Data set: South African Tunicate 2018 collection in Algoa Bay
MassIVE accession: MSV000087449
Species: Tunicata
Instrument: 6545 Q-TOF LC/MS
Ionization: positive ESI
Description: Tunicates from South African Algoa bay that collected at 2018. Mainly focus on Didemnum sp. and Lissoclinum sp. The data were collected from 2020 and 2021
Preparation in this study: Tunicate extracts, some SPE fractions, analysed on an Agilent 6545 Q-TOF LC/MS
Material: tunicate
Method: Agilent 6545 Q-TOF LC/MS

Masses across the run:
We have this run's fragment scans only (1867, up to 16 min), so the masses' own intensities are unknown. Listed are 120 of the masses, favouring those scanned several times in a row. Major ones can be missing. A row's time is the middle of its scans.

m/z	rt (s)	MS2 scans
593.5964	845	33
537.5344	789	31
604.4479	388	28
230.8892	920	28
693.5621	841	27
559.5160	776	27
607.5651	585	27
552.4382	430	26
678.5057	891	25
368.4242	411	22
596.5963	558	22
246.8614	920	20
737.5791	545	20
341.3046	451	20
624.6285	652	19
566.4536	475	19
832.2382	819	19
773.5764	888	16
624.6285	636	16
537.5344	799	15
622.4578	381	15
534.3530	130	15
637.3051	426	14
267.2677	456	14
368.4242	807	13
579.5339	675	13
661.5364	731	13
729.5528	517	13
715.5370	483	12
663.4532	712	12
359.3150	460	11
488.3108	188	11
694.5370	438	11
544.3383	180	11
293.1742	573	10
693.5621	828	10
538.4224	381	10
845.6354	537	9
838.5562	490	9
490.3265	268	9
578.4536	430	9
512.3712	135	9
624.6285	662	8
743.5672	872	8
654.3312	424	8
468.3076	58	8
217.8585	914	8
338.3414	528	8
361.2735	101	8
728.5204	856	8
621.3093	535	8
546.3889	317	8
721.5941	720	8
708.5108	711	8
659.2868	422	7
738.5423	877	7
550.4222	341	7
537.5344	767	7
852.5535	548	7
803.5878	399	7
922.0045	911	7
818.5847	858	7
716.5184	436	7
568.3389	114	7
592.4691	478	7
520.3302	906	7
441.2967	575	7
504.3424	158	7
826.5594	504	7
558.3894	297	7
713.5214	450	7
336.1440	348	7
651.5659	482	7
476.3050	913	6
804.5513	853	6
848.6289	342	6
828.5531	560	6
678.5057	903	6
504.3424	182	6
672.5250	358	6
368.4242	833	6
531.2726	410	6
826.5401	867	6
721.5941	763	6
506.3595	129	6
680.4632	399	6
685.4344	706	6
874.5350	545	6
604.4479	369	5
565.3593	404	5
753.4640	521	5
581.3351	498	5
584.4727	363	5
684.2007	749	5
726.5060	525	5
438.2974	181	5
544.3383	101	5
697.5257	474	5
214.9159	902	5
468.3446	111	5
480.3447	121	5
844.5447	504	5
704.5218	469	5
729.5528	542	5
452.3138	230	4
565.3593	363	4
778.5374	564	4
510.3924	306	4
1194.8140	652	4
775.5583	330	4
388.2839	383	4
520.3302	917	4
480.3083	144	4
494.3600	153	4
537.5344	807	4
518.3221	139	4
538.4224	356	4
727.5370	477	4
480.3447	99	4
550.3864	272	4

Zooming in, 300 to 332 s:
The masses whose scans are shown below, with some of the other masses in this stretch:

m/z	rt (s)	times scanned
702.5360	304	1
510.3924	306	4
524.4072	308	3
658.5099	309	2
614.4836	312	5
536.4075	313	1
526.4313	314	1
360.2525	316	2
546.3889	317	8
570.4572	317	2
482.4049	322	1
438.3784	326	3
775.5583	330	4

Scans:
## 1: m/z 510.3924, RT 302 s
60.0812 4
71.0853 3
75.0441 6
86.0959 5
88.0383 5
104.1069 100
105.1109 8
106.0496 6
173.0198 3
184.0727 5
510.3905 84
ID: Likely formula C26H56NO6P ([M+H]+, ion C26H57NO6P+). Class: Glycerophospholipids.
Assigned peaks:
- 60.0812 C3H10N+
- 75.0441 C3H7O2+
- 86.0959 C5H12N+
- 88.0383 C3H6NO2+
- 104.1069 C5H14NO+
- 106.0496 C3H8NO3+
- 510.3905 C26H57NO6P+ (precursor)

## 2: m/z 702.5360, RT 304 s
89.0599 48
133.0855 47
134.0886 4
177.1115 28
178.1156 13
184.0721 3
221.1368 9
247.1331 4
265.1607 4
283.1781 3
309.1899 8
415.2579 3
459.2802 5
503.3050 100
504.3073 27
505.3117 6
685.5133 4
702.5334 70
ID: Best ion formula, uncertain: C35H76NO12+.
Possible structures for C35H72O12 [M+NH4]+ (probability):
- CCCCCCCCCCCCCOCCOCCOCCOCCOCCOCCOCCOCCOCCOCCOCCO 26%
- CCCCCCCCCCCC(C)OCCOCCOCCOCCOCCOCCOCCOCCOCCOCCOCCO (in silico) 4%
- other 70%
Assigned peaks:
- 89.0599 C4H9O2+
- 133.0855 C6H13O3+
- 177.1115 C8H17O4+
- 221.1368 C10H21O5+
- 309.1899 C14H29O7+
- 459.2802 C20H43O11+
- 503.3050 C22H47O12+
- 702.5334 C35H76NO12+ (precursor)

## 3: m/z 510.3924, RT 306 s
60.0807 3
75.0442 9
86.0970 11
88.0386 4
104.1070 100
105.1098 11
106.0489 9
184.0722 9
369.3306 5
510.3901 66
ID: Likely formula C26H56NO6P ([M+H]+, ion C26H57NO6P+).
Assigned peaks:
- 75.0442 C3H7O2+
- 86.0970 C5H12N+
- 88.0386 C3H6NO2+
- 104.1070 C5H14NO+
- 106.0489 C3H8NO3+
- 510.3901 C26H57NO6P+ (precursor)

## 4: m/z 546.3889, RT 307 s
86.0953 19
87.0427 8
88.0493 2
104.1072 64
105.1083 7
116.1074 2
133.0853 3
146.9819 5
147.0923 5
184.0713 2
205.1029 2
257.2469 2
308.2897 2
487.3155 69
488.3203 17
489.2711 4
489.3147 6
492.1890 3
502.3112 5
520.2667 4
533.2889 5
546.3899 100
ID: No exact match. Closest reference: LPC O-18:0 ([M+Na]+ 532.3737), shifted by +14.0157 (+CH2). Formula C27H58NO6P, [M+Na]+. Likely change: one more CH2 (methylated form or homolog). Treat the relationship as a lead only.
Assigned peaks:
- 86.0953 C5H12N+
- 104.1072 C5H14NO+
- 146.9819 C2H5NaO4P+
- 487.3155 C24H49NaO6P+ loss of C3H9N
- 546.3899 C27H58NNaO6P+ (precursor)

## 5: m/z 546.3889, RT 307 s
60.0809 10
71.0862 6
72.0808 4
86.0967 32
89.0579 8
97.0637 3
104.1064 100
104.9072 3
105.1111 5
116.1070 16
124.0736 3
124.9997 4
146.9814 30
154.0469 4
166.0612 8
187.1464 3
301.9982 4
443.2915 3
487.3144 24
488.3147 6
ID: [M+Na]+ of C27H58NO6P; a weak lead is Edelfosine, CCCCCCCCCCCCCCCCCCOCC(COP(=O)([O-])OCC[N+](C)(C)C)OC or something close to it.
Assigned peaks:
- 60.0809 C3H10N+
- 71.0862 C5H11+
- 72.0808 C4H10N+
- 86.0967 C5H12N+
- 104.1064 C5H14NO+
- 116.1070 C6H14NO+
- 146.9814 C2H5NaO4P+
- 487.3144 C24H49NaO6P+ loss of C3H9N

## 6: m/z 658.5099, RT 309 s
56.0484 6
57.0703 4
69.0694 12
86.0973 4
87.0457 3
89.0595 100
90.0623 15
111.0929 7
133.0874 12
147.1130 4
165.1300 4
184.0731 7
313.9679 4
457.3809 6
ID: [M+NH4]+ of C33H68O11; a weak lead is C13-Alcohol-10-ethoxylate, CCCCCCCCCCCCCOCCOCCOCCOCCOCCOCCOCCOCCOCCOCCO or something close to it.
Possible structures for C33H68O11 [M+NH4]+ (probability):
- C13-Alcohol-10-ethoxylate, CCCCCCCCCCCCCOCCOCCOCCOCCOCCOCCOCCOCCOCCOCCO 14%
- other 86%
Assigned peaks:
- 57.0703 C4H9+
- 69.0694 C5H9+
- 89.0595 C4H9O2+

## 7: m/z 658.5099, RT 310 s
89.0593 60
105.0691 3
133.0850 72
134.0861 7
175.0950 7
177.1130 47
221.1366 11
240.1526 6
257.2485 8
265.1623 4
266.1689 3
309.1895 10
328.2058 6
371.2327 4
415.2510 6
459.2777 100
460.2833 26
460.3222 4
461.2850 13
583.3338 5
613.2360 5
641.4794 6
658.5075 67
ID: Likely formula C33H68O11 ([M+NH4]+, ion C33H72NO11+). A better scan would help confirm this.
Assigned peaks:
- 89.0593 C4H9O2+
- 133.0850 C6H13O3+
- 309.1895 C14H29O7+
- 415.2510 C18H39O10+
- 459.2777 C20H43O11+
- 641.4794 C33H69O11+ loss of NH3
- 658.5075 C33H72NO11+ (precursor)

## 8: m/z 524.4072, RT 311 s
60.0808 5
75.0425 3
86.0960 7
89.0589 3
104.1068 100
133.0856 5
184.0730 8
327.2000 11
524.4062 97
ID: Likely the lipid LPC O-19:0 (C27H58NO6P, [M+H]+).
Assigned peaks:
- 60.0808 C3H10N+
- 86.0960 C5H12N+
- 104.1068 C5H14NO+
- 524.4062 C27H59NO6P+ (precursor)

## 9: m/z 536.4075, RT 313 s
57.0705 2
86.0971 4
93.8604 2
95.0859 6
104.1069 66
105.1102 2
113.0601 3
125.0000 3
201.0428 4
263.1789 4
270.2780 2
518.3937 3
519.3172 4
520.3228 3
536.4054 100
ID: A weak lead: LPC O-20:1, C28H58NO6P, [M+H]+.
Assigned peaks:
- 86.0971 C5H12N+
- 95.0859 C7H11+
- 104.1069 C5H14NO+
- 113.0601 C6H9O2+
- 125.0000 C2H6O4P+
- 263.1789 C20H23+
- 518.3937 C28H57NO5P+ loss of H2O
- 536.4054 C28H59NO6P+ (precursor)

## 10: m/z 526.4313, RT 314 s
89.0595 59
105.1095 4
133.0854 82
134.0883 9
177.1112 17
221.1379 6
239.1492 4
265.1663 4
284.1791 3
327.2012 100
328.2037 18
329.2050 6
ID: Likely formula C27H56O8 ([M+NH4]+, ion C27H60NO8+).
Possible structures for C27H56O8 [M+NH4]+ (probability):
- CCCCCCCCCCCCCOCCOCCOCCOCCOCCOCCOCCO 18%
- CCCCCCCCCCCC(C)OCCOCCOCCOCCOCCOCCOCCO (in silico) 6%
- other 76%
Assigned peaks:
- 239.1492 C10H23O6+
- 327.2012 C14H31O8+

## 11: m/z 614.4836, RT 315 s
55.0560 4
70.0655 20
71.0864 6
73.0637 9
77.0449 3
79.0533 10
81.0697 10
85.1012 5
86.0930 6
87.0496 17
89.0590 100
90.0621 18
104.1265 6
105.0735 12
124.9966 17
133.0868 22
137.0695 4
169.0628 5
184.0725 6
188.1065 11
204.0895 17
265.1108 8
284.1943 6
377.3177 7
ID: Best ion formula, uncertain: C31H68NO10+.
Assigned peaks:
- 73.0637 C4H9O+
- 79.0533 C6H7+
- 81.0697 C6H9+
- 85.1012 C6H13+
- 89.0590 C4H9O2+
- 188.1065 C12H14NO+

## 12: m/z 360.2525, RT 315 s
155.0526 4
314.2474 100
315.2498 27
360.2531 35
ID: Best ion formula, uncertain: C22H34NO3+.
Possible structures for C22H33NO3 [M+H]+ (probability):
- CC(C(=O)O)C1CCC2C3CCC4=C(N)C(=O)CCC4(C)C3CCC12C 14%
- CC1=CC(C(=O)O)C(C)C(C)C1CC1=NC(C2CCCCC2)C(O)C=C1 10%
- CC(C(=O)O)C1CCC2C3CCC4C(=N)C(=O)CCC4(C)C3CCC12C 9%
- 5-oxo-5-[4-(4-pentylcyclohexyl)anilino]pentanoic acid, CCCCCC1CCC(c2ccc(NC(=O)CCCC(=O)O)cc2)CC1 4%
- other 63%
Assigned peaks:
- 314.2474 C21H32NO+ loss of CH2O2
- 360.2531 C22H34NO3+ (precursor)

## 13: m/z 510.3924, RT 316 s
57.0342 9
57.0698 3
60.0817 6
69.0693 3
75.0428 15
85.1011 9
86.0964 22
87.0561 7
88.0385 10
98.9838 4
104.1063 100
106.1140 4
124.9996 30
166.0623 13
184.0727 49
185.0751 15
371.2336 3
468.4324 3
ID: C26H56NO6P, [M+H]+: LPC O-18:0 or an isomer (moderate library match).
Assigned peaks:
- 57.0698 C4H9+
- 85.1011 C6H13+
- 86.0964 C5H12N+
- 104.1063 C5H14NO+
- 124.9996 C2H6O4P+

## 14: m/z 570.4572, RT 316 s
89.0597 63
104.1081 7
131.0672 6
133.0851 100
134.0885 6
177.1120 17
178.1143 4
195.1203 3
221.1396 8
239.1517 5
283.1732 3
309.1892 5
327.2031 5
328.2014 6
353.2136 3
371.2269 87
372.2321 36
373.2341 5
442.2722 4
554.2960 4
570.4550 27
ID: Likely formula C29H60O9 ([M+NH4]+, ion C29H64NO9+).
Possible structures for C29H60O9 [M+NH4]+ (probability):
- CCCCCCCCCCCC(C)OCCOCCOCCOCCOCCOCCOCCOCCO 26%
- CCCCCCCCCCCCCOCCOCCOCCOCCOCCOCCOCCOCCO 14%
- CCCCCCCCCCC(CC)OCCOCCOCCOCCOCCOCCOCCOCCO (in silico) 4%
- CCCCCCC(CCCCCC)OCCOCCOCCOCCOCCOCCOCCOCCO (in silico) 3%
- other 53%
Assigned peaks:
- 89.0597 C4H9O2+
- 133.0851 C6H13O3+
- 177.1120 C8H17O4+
- 309.1892 C14H29O7+
- 371.2269 C16H35O9+
- 570.4550 C29H64NO9+ (precursor)

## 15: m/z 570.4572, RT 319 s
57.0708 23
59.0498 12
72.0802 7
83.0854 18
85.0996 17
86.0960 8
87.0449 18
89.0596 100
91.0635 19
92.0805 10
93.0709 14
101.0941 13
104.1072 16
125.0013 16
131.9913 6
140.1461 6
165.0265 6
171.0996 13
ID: [M+NH4]+ of C29H60O9; a weak lead is CCCCCCCCCCCCCOCCOCCOCCOCCOCCOCCOCCOCCO or something close to it.
Possible structures for C29H60O9 [M+NH4]+ (probability):
- CCCCCCCCCCCCCOCCOCCOCCOCCOCCOCCOCCOCCO 11%
- other 89%
Assigned peaks:
- 59.0498 C3H7O+
- 83.0854 C6H11+
- 89.0596 C4H9O2+

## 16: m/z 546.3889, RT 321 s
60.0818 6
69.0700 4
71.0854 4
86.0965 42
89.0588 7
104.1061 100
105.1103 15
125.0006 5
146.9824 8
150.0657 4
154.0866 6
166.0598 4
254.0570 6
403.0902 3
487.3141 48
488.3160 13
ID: [M+Na]+ of C27H58NO6P; a weak lead is Edelfosine, CCCCCCCCCCCCCCCCCCOCC(COP(=O)([O-])OCC[N+](C)(C)C)OC or something close to it. Class: Glycerophospholipids.
Assigned peaks:
- 71.0854 C5H11+
- 86.0965 C5H12N+
- 104.1061 C5H14NO+
- 146.9824 C2H5NaO4P+
- 154.0866 C8H12NO2+
- 487.3141 C24H49NaO6P+ loss of C3H9N

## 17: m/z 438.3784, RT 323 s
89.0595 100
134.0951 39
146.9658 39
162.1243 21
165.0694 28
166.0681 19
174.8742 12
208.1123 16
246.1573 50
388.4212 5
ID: Best ion formula, uncertain: C23H52NO6+. A better scan would help confirm this.

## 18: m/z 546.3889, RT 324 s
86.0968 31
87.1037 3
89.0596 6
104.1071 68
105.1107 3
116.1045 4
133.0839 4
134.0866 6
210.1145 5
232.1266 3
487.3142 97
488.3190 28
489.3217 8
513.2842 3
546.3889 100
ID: Likely formula C27H58NO6P ([M+Na]+, ion C27H58NNaO6P+).
Possible structures for C27H58NO6P [M+Na]+ (probability):
- Edelfosine, CCCCCCCCCCCCCCCCCCOCC(COP(=O)([O-])OCC[N+](C)(C)C)OC 46%
- other 54%
Assigned peaks:
- 86.0968 C5H12N+
- 104.1071 C5H14NO+
- 487.3142 C24H49NaO6P+ loss of C3H9N
- 546.3889 C27H58NNaO6P+ (precursor)

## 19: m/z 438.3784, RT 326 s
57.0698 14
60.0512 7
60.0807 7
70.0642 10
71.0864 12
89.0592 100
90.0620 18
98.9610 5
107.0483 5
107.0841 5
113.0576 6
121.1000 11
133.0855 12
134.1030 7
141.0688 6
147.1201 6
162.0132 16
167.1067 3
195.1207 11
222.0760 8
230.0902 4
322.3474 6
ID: Best ion formula, uncertain: C23H52NO6+. A better scan would help confirm this.
Possible structures for C23H48O6 [M+NH4]+ (probability):
- 2-[2-[2-[2-(2-tridecoxyethoxy)ethoxy]ethoxy]ethoxy]ethanol, CCCCCCCCCCCCCOCCOCCOCCOCCOCCO 28%
- other 72%
Assigned peaks:
- 57.0698 C4H9+
- 107.0483 C7H7O+
- 121.1000 C9H13+
- 322.3474 C22H44N+

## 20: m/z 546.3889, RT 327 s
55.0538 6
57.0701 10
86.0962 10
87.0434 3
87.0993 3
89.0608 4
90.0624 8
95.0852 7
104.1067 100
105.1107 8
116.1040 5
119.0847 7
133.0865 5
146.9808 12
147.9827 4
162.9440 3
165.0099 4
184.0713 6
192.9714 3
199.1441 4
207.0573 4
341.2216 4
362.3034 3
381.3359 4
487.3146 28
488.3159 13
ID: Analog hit: LPC 20:0 | [M+Na]+ | delta -27.9949 | -CO. Formula C27H58NO6P, [M+Na]+. The scaffold is a hypothesis.
Assigned peaks:
- 57.0701 C4H9+
- 86.0962 C5H12N+
- 95.0852 C7H11+
- 104.1067 C5H14NO+
- 146.9808 C2H5NaO4P+
- 487.3146 C24H49NaO6P+ loss of C3H9N

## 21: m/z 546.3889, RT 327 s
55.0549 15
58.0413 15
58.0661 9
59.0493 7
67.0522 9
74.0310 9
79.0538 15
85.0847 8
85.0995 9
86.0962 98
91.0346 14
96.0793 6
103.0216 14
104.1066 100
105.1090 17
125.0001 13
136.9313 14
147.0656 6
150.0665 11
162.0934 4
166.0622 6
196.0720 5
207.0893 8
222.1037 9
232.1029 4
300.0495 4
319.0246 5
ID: Likely formula C27H58NO6P ([M+Na]+, ion C27H58NNaO6P+).
Assigned peaks:
- 55.0549 C4H7+
- 59.0493 C3H7O+
- 79.0538 C6H7+
- 86.0962 C5H12N+
- 104.1066 C5H14NO+
- 150.0665 C9H10O2+•

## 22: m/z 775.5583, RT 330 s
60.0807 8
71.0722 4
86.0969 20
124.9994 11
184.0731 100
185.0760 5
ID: Small ions: 86.0969 C5H12N+, 60.0807 C3H10N+.

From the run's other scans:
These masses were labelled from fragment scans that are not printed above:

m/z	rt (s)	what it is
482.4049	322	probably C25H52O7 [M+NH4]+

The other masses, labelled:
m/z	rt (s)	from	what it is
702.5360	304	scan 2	tentatively C35H76NO12+
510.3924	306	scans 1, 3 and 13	tentatively LPC O-18:0 or an isomer, C26H56NO6P [M+H]+
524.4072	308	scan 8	likely LPC O-19:0, C27H58NO6P [M+H]+
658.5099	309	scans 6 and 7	tentatively C13-Alcohol-10-ethoxylate or an isomer, C33H68O11 [M+NH4]+, usually a lab contaminant
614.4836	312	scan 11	tentatively C31H68NO10+
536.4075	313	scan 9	tentatively LPC O-20:1, C28H58NO6P [M+H]+
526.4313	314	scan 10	probably C27H56O8 [M+NH4]+
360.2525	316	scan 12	tentatively C22H34NO3+
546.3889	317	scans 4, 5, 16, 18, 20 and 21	tentatively Edelfosine or an isomer, C27H58NO6P [M+Na]+
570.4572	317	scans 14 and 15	tentatively CCCCCCCCCCCCCOCCOCCOCCOCCOCCOCCOCCOCCO or an isomer, C29H60O9 [M+NH4]+, usually a lab contaminant
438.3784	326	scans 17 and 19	tentatively C23H52NO6+
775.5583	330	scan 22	no label